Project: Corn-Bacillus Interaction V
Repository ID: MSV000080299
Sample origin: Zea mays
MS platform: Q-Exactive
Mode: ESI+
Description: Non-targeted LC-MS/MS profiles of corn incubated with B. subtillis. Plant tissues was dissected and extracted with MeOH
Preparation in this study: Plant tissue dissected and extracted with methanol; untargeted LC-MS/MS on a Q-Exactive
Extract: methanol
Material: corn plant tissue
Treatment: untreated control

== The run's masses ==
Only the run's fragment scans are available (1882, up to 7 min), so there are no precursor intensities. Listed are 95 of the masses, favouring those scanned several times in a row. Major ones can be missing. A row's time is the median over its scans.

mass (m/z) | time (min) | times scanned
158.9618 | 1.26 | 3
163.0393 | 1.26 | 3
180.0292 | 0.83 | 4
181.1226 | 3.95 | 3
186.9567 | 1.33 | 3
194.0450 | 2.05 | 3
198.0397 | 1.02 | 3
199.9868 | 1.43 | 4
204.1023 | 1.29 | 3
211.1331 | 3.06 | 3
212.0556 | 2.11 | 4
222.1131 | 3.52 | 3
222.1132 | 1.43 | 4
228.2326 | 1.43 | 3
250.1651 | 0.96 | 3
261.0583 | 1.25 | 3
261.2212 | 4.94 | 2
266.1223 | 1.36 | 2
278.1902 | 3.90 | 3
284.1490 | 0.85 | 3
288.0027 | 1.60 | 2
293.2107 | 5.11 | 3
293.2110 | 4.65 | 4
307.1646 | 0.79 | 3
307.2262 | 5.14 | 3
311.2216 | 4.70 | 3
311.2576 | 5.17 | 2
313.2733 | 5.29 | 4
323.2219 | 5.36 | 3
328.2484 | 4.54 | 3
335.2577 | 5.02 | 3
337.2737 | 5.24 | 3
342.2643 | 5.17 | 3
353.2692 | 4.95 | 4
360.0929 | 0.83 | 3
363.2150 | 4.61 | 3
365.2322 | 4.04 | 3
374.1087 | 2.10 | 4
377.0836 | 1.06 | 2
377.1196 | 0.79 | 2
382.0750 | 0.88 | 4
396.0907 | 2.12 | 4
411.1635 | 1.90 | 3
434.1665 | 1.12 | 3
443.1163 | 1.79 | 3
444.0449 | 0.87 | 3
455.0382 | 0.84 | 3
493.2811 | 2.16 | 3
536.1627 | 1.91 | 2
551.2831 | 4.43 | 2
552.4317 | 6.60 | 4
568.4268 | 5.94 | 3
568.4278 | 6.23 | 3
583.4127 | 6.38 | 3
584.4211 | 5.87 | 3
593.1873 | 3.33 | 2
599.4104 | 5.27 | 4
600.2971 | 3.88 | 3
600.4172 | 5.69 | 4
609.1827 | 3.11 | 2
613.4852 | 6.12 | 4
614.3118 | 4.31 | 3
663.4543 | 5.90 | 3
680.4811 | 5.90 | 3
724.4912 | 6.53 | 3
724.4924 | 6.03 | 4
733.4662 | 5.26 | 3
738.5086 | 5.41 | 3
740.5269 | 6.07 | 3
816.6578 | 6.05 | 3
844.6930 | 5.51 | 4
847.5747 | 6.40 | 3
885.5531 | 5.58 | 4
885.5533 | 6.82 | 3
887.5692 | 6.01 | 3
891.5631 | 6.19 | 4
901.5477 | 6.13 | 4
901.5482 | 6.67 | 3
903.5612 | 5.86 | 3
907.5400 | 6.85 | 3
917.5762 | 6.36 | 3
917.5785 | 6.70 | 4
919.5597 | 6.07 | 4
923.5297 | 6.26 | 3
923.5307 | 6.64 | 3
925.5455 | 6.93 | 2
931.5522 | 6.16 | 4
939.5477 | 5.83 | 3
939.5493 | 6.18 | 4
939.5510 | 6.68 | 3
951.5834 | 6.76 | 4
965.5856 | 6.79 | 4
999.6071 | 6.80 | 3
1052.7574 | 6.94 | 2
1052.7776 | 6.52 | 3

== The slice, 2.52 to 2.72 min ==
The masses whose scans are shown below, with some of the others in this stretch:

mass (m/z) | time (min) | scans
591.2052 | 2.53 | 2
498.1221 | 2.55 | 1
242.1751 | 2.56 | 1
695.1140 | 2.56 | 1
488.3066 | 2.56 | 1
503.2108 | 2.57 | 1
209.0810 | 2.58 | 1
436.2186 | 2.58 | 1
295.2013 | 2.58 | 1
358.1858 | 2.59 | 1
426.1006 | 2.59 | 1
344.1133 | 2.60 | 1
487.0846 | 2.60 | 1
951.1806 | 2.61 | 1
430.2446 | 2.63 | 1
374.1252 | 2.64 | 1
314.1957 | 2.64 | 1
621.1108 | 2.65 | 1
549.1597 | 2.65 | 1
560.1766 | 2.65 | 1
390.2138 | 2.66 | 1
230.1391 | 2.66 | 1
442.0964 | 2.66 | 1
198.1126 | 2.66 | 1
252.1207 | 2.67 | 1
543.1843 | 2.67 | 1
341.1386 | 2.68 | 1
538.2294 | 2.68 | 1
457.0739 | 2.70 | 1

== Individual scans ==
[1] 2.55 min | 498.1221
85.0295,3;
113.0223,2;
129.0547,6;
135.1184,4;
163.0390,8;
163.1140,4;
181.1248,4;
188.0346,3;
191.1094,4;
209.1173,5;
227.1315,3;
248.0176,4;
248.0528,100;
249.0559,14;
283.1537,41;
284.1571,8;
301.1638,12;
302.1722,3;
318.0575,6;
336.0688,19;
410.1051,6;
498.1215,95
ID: Ion formula probably C19H25NNaO13+. Estimated probability 0.51.
Assigned peaks: 129.0547 C6H9O3+ | 163.0390 C9H7O3+ | 209.1173 C12H17O3+ | 248.0528 C10H11NNaO5+ | 283.1537 C15H23O5+ | 318.0575 C13H13NNaO7+ | 336.0688 C13H15NNaO8+ | 410.1051 C16H21NNaO10+ | 498.1215 precursor

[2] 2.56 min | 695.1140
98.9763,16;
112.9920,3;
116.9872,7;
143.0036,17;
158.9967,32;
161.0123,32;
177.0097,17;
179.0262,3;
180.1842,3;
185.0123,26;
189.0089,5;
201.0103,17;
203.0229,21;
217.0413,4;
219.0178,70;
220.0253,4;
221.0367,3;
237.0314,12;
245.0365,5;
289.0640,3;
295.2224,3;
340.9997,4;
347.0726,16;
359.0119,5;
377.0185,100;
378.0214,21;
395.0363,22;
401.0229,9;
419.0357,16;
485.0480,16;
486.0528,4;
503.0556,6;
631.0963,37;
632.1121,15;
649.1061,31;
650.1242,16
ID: Ranked ion formulas (unconfirmed): C26H33O18P2+, score 0.24. Neutral losses: CH2O2 to 649.1061, CH2O2 + H2O to 631.0963.

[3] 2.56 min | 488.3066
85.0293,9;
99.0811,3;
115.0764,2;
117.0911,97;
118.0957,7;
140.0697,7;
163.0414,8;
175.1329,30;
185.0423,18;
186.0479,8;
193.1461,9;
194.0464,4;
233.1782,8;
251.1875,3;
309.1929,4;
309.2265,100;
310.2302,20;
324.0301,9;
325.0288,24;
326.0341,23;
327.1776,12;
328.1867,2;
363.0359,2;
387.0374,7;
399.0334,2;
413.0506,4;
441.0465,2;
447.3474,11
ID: Fragments with one fitting formula: 117.0911 C6H13O2+, 85.0293 C4H5O2+.

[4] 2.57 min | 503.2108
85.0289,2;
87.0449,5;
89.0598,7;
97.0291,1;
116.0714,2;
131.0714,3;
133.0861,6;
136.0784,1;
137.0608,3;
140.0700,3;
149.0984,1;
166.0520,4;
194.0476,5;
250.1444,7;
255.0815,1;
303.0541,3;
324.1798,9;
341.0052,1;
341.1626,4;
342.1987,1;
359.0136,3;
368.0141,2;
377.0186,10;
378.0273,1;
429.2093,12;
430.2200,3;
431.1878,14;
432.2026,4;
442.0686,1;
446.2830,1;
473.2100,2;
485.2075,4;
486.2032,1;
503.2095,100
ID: Neutral losses: C2H2O3 to 429.2093. Fragments with one fitting formula: 133.0861 C6H13O3+, 116.0714 C5H10NO2+, 97.0291 C5H5O2+, 89.0598 C4H9O2+, 87.0449 C4H7O2+, 85.0289 C4H5O2+.

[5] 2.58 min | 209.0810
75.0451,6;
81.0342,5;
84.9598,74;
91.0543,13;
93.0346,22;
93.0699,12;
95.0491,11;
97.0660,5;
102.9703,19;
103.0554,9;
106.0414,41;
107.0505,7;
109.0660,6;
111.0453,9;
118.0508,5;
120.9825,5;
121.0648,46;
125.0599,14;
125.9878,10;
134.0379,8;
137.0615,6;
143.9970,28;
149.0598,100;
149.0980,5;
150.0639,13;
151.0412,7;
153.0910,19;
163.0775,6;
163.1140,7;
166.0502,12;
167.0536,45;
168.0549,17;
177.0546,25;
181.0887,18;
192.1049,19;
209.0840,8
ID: Composition C11H13O4+; not identified further. Estimated probability 0.99.
Assigned peaks: 75.0451 C3H7O2+ | 81.0342 C5H5O+ | 91.0543 C7H7+ | 93.0699 C7H9+ | 95.0491 C6H7O+ | 106.0414 C7H6O+• | 121.0648 C8H9O+ | 125.0599 C7H9O2+ | 149.0598 C9H9O2+ | 153.0910 C9H13O2+ | 177.0546 C10H9O3+

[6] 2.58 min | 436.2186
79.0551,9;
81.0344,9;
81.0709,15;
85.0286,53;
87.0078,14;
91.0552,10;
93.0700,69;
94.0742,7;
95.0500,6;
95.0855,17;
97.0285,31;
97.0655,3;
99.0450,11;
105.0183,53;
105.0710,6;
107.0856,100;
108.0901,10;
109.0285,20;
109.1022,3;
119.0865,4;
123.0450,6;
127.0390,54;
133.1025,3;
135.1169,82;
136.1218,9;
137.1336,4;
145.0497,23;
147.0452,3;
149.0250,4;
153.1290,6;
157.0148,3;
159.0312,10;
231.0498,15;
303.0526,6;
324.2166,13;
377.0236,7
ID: Ion C19H34NO10+, likely [M+NH4]+ of C19H30O10; structure open. Estimated probability 0.99.
Assigned peaks: 79.0551 C6H7+ | 81.0344 C5H5O+ | 81.0709 C6H9+ | 85.0286 C4H5O2+ | 87.0078 C3H3O3+ | 91.0552 C7H7+ | 93.0700 C7H9+ | 95.0500 C6H7O+ | 95.0855 C7H11+ | 97.0285 C5H5O2+ | 99.0450 C5H7O2+ | 105.0183 C3H5O4+ | 107.0856 C8H11+ | 109.0285 C6H5O2+ | 123.0450 C7H7O2+ | 127.0390 C6H7O3+ | 135.1169 C10H15+ | 145.0497 C6H9O4+ | 159.0312 C9H5NO2+• | 231.0498 C9H11O7+ | 324.2166 C18H30NO4+
Possible structures for C19H30O10 [M+NH4]+ (probability): CC(C)C1=CC(OC2OC(COC(=O)CC(=O)O)C(O)C(O)C2O)C(C)(O)CC1 0.11 | CC(C)C1=C(OC2OC(COC(=O)CC(=O)O)C(O)C(O)C2O)CC(C)(O)CC1 0.04 | something else 0.85

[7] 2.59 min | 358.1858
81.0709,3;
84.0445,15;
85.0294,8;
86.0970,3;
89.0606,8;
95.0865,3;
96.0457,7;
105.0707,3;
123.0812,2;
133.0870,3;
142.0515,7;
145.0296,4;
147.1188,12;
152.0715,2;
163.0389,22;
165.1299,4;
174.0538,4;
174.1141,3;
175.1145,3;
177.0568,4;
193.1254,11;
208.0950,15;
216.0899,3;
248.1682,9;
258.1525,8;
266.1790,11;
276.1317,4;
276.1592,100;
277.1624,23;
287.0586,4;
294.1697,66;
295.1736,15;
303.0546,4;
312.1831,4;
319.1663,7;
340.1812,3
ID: Neutral losses: CH2O2 + H2O to 294.1697. Fragments with one fitting formula: 84.0445 C4H6NO+.

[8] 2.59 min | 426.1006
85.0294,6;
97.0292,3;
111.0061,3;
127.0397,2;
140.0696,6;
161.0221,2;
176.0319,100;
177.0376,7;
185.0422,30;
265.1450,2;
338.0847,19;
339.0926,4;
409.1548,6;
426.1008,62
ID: Ion C16H21NNaO11+, likely [M+Na]+ of C16H21NO11; structure open. Estimated probability 0.81.
Assigned peaks: 85.0294 C4H5O2+ | 176.0319 C7H7NNaO3+ | 185.0422 C6H10NaO5+ | 338.0847 C13H17NNaO8+ | 339.0926 C12H19O11+ | 426.1008 precursor

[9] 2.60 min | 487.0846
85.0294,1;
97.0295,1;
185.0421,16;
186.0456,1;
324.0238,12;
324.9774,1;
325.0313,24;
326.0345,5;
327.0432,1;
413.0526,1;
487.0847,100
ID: Composition C21H20NaO12+; not identified further. Estimated probability 1.00. Likely class: Flavonoids.
Assigned peaks: 185.0421 C6H10NaO5+ | 324.0238 C15H9NaO7+• | 325.0313 C15H10NaO7+ | 487.0847 precursor

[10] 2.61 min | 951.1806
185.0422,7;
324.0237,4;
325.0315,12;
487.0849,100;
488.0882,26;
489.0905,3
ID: Composition C42H40NaO24+; not identified further. Estimated probability 0.98. Likely class: Flavonoids.
Assigned peaks: 185.0422 C6H10NaO5+ | 325.0315 C15H10NaO7+ | 487.0849 C21H20NaO12+

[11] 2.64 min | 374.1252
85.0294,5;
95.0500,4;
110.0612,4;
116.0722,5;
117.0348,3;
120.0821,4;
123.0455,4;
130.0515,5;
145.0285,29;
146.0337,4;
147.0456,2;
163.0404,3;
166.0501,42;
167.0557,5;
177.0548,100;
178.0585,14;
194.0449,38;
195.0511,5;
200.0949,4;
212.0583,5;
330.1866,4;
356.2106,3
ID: Ion formula probably C19H20NO7+. Estimated probability 0.65.
Assigned peaks: 85.0294 C4H5O2+ | 145.0285 C9H5O2+ | 166.0501 C8H8NO3+ | 177.0548 C10H9O3+ | 194.0449 C9H8NO4+
Possible structures for C19H19NO7 [M+H]+ (probability): COc1cc(C=CC(=O)NC(Cc2ccc(O)c(O)c2)C(=O)O)ccc1O 0.44 | something else 0.56

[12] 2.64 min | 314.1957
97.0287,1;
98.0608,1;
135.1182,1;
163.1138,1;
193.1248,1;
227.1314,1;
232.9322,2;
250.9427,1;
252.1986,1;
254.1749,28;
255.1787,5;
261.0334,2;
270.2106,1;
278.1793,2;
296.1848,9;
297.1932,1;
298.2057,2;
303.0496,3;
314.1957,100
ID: Ion formula probably C16H28NO5+. This scan alone may not settle the call. Estimated probability 0.80.
Assigned peaks: 98.0608 C5H8NO+ | 254.1749 C14H24NO3+ | 296.1848 C16H26NO4+ | 314.1957 precursor

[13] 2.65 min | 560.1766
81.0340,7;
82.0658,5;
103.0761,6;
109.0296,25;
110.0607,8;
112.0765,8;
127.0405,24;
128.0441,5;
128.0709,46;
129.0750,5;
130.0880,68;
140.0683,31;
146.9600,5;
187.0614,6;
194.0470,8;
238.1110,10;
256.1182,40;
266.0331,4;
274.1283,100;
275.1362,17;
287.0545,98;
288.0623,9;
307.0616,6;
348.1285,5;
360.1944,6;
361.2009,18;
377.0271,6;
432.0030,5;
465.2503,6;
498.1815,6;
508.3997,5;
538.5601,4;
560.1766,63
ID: Ion C27H30NO12+, likely [M+H]+ of C27H29NO12; structure open. Estimated probability 0.79.
Assigned peaks: 81.0340 C5H5O+ | 82.0658 C5H8N+ | 103.0761 C5H11O2+ | 110.0607 C6H8NO+ | 112.0765 C6H10NO+ | 128.0709 C6H10NO2+ | 256.1182 C12H18NO5+ | 274.1283 C12H20NO6+ | 287.0545 C15H11O6+ | 307.0616 C18H11O5+ | 348.1285 C14H22NO9+ | 360.1944 C24H26NO2+ | 560.1766 precursor

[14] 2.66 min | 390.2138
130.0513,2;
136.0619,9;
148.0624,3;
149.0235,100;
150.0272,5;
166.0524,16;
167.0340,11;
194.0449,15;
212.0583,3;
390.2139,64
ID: Ranked ion formulas (unconfirmed): C19H28N5O4+, score 0.21. Fragments with one fitting formula: 136.0619 C5H6N5+.

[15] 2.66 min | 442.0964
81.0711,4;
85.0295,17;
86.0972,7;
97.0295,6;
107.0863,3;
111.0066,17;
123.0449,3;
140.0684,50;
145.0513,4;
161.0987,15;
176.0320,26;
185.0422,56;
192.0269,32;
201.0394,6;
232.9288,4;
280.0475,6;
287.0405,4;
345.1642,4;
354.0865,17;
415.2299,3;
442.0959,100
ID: Ion formula probably C16H21NNaO12+. Estimated probability 0.59.
Assigned peaks: 85.0295 C4H5O2+ | 86.0972 C5H12N+ | 97.0295 C5H5O2+ | 107.0863 C8H11+ | 123.0449 C7H7O2+ | 140.0684 C5H11NNaO2+ | 176.0320 C7H7NNaO3+ | 185.0422 C6H10NaO5+ | 192.0269 C7H7NNaO4+ | 201.0394 C8H9O6+ | 287.0405 C11H11O9+ | 442.0959 precursor

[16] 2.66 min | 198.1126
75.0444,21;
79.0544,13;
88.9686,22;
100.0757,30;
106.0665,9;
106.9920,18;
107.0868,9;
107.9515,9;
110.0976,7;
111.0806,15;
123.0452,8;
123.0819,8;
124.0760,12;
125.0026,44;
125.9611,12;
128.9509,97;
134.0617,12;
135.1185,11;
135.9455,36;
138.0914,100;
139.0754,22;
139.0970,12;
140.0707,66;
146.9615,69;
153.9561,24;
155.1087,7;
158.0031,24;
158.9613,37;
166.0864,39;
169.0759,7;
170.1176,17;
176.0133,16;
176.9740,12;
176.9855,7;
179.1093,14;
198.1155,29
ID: Composition C10H16NO3+; not identified further. May be an in-source fragment. Some main peaks are unassigned, so the spectrum may be mixed.

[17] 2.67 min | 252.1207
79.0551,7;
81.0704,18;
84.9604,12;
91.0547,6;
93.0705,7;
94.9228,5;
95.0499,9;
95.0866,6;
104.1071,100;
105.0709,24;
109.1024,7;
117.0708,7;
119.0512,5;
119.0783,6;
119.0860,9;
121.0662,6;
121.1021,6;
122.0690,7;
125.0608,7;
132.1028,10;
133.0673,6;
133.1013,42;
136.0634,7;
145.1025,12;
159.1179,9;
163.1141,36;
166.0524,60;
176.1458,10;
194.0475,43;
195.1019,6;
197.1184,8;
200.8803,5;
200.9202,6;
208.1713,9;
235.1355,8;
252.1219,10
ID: Ion C11H19NNaO4+, likely [M+Na]+ of C11H19NO4; structure open. Another ion of the same compound would help confirm this. Estimated probability 0.71.
Assigned peaks: 79.0551 C6H7+ | 81.0704 C6H9+ | 91.0547 C7H7+ | 93.0705 C7H9+ | 95.0499 C6H7O+ | 104.1071 C5H14NO+ | 105.0709 C8H9+ | 117.0708 C9H9+ | 119.0860 C9H11+ | 121.1021 C9H13+ | 125.0608 C7H9O2+ | 132.1028 C6H14NO2+ | 133.1013 C10H13+ | 195.1019 C11H15O3+ | 197.1184 C11H17O3+ | 252.1219 precursor

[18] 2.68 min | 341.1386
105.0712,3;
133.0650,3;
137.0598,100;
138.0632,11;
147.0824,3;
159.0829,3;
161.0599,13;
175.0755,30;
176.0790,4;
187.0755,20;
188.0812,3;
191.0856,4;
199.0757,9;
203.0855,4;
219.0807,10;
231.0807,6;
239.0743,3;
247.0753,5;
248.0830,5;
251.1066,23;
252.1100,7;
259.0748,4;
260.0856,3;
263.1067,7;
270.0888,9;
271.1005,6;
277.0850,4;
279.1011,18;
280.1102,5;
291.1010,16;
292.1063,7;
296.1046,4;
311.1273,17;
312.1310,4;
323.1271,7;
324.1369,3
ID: Composition C20H21O5+; not identified further. Estimated probability 1.00.
Assigned peaks: 137.0598 C8H9O2+ | 161.0599 C10H9O2+ | 175.0755 C11H11O2+ | 187.0755 C12H11O2+ | 191.0856 C15H11+ | 199.0757 C13H11O2+ | 219.0807 C16H11O+ | 231.0807 C17H11O+ | 247.0753 C17H11O2+ | 251.1066 C17H15O2+ | 263.1067 C18H15O2+ | 279.1011 C18H15O3+ | 291.1010 C19H15O3+ | 311.1273 C19H19O4+ | 323.1271 C20H19O4+

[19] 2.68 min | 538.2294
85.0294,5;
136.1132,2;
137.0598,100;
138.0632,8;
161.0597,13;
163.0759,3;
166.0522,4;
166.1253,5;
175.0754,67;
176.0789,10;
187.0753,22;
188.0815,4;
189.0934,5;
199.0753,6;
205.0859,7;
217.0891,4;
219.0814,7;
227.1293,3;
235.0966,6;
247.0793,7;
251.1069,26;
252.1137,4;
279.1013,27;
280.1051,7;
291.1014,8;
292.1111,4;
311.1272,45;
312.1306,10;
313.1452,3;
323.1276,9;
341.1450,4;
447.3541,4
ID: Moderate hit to Dehydrodiconiferyl alcohol 4-O-beta-D-glucopyranoside, COc1cc(C2Oc3c(OC)cc(C=CCO)cc3C2CO)ccc1OC1OC(CO)C(O)C(O)C1O; C26H32O11 as [M+NH4]+. The formula is firmer than the structure. Compound class: 2-arylbenzofuran flavonoids.
Assigned peaks: 85.0294 C4H5O2+ | 137.0598 C8H9O2+ | 161.0597 C10H9O2+ | 175.0754 C11H11O2+ | 187.0753 C12H11O2+ | 199.0753 C13H11O2+ | 205.0859 C12H13O3+ | 219.0814 C16H11O+ | 251.1069 C17H15O2+ | 279.1013 C18H15O3+ | 291.1014 C19H15O3+ | 292.1111 C22H14N+ | 311.1272 C19H19O4+ | 341.1450 C13H25O10+

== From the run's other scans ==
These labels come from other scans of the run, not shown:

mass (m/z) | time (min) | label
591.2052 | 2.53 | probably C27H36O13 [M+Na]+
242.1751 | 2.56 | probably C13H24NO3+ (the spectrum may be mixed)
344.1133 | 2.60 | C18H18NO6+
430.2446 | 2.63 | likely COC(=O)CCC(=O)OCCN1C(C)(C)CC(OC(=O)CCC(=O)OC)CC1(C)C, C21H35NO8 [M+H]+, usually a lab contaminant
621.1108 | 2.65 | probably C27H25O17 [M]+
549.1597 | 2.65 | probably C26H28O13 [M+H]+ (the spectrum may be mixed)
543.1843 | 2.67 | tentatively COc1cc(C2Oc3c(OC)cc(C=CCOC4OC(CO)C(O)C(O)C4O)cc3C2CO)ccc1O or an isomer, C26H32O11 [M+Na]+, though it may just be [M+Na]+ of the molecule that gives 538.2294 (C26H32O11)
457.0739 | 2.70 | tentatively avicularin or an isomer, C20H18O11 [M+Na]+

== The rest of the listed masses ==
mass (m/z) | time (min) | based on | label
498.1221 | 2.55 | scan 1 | tentatively C19H25NNaO13+
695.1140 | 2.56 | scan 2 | no label
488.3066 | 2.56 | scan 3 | no label
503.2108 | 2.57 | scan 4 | no label
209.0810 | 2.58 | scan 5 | C11H13O4+
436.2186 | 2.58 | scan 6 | probably C19H30O10 [M+NH4]+
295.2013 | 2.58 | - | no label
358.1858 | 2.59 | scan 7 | no label
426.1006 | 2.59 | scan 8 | probably C16H21NO11 [M+Na]+
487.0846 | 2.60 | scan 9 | C21H20NaO12+
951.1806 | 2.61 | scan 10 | C42H40NaO24+
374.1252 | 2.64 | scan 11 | tentatively C19H20NO7+
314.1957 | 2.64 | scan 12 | tentatively C16H28NO5+
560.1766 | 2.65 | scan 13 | probably C27H29NO12 [M+H]+
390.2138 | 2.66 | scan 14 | no label
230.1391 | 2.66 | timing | probably [M+H]+ of the molecule that gives 252.1207 (C11H19NO4)
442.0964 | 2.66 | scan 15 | tentatively C16H21NNaO12+
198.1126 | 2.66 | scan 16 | probably C10H16NO3+ (the spectrum may be mixed)
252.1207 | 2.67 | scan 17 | probably C11H19NO4 [M+Na]+
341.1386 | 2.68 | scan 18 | C20H21O5+
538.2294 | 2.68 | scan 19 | tentatively Dehydrodiconiferyl alcohol 4-O-beta-D-glucopyranoside or an isomer, C26H32O11 [M+NH4]+

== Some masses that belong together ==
- At 2.67 min, 2 masses probably come from one molecule, C11H19NO4: 252.1207 [M+Na]+ and 230.1391 [M+H]+.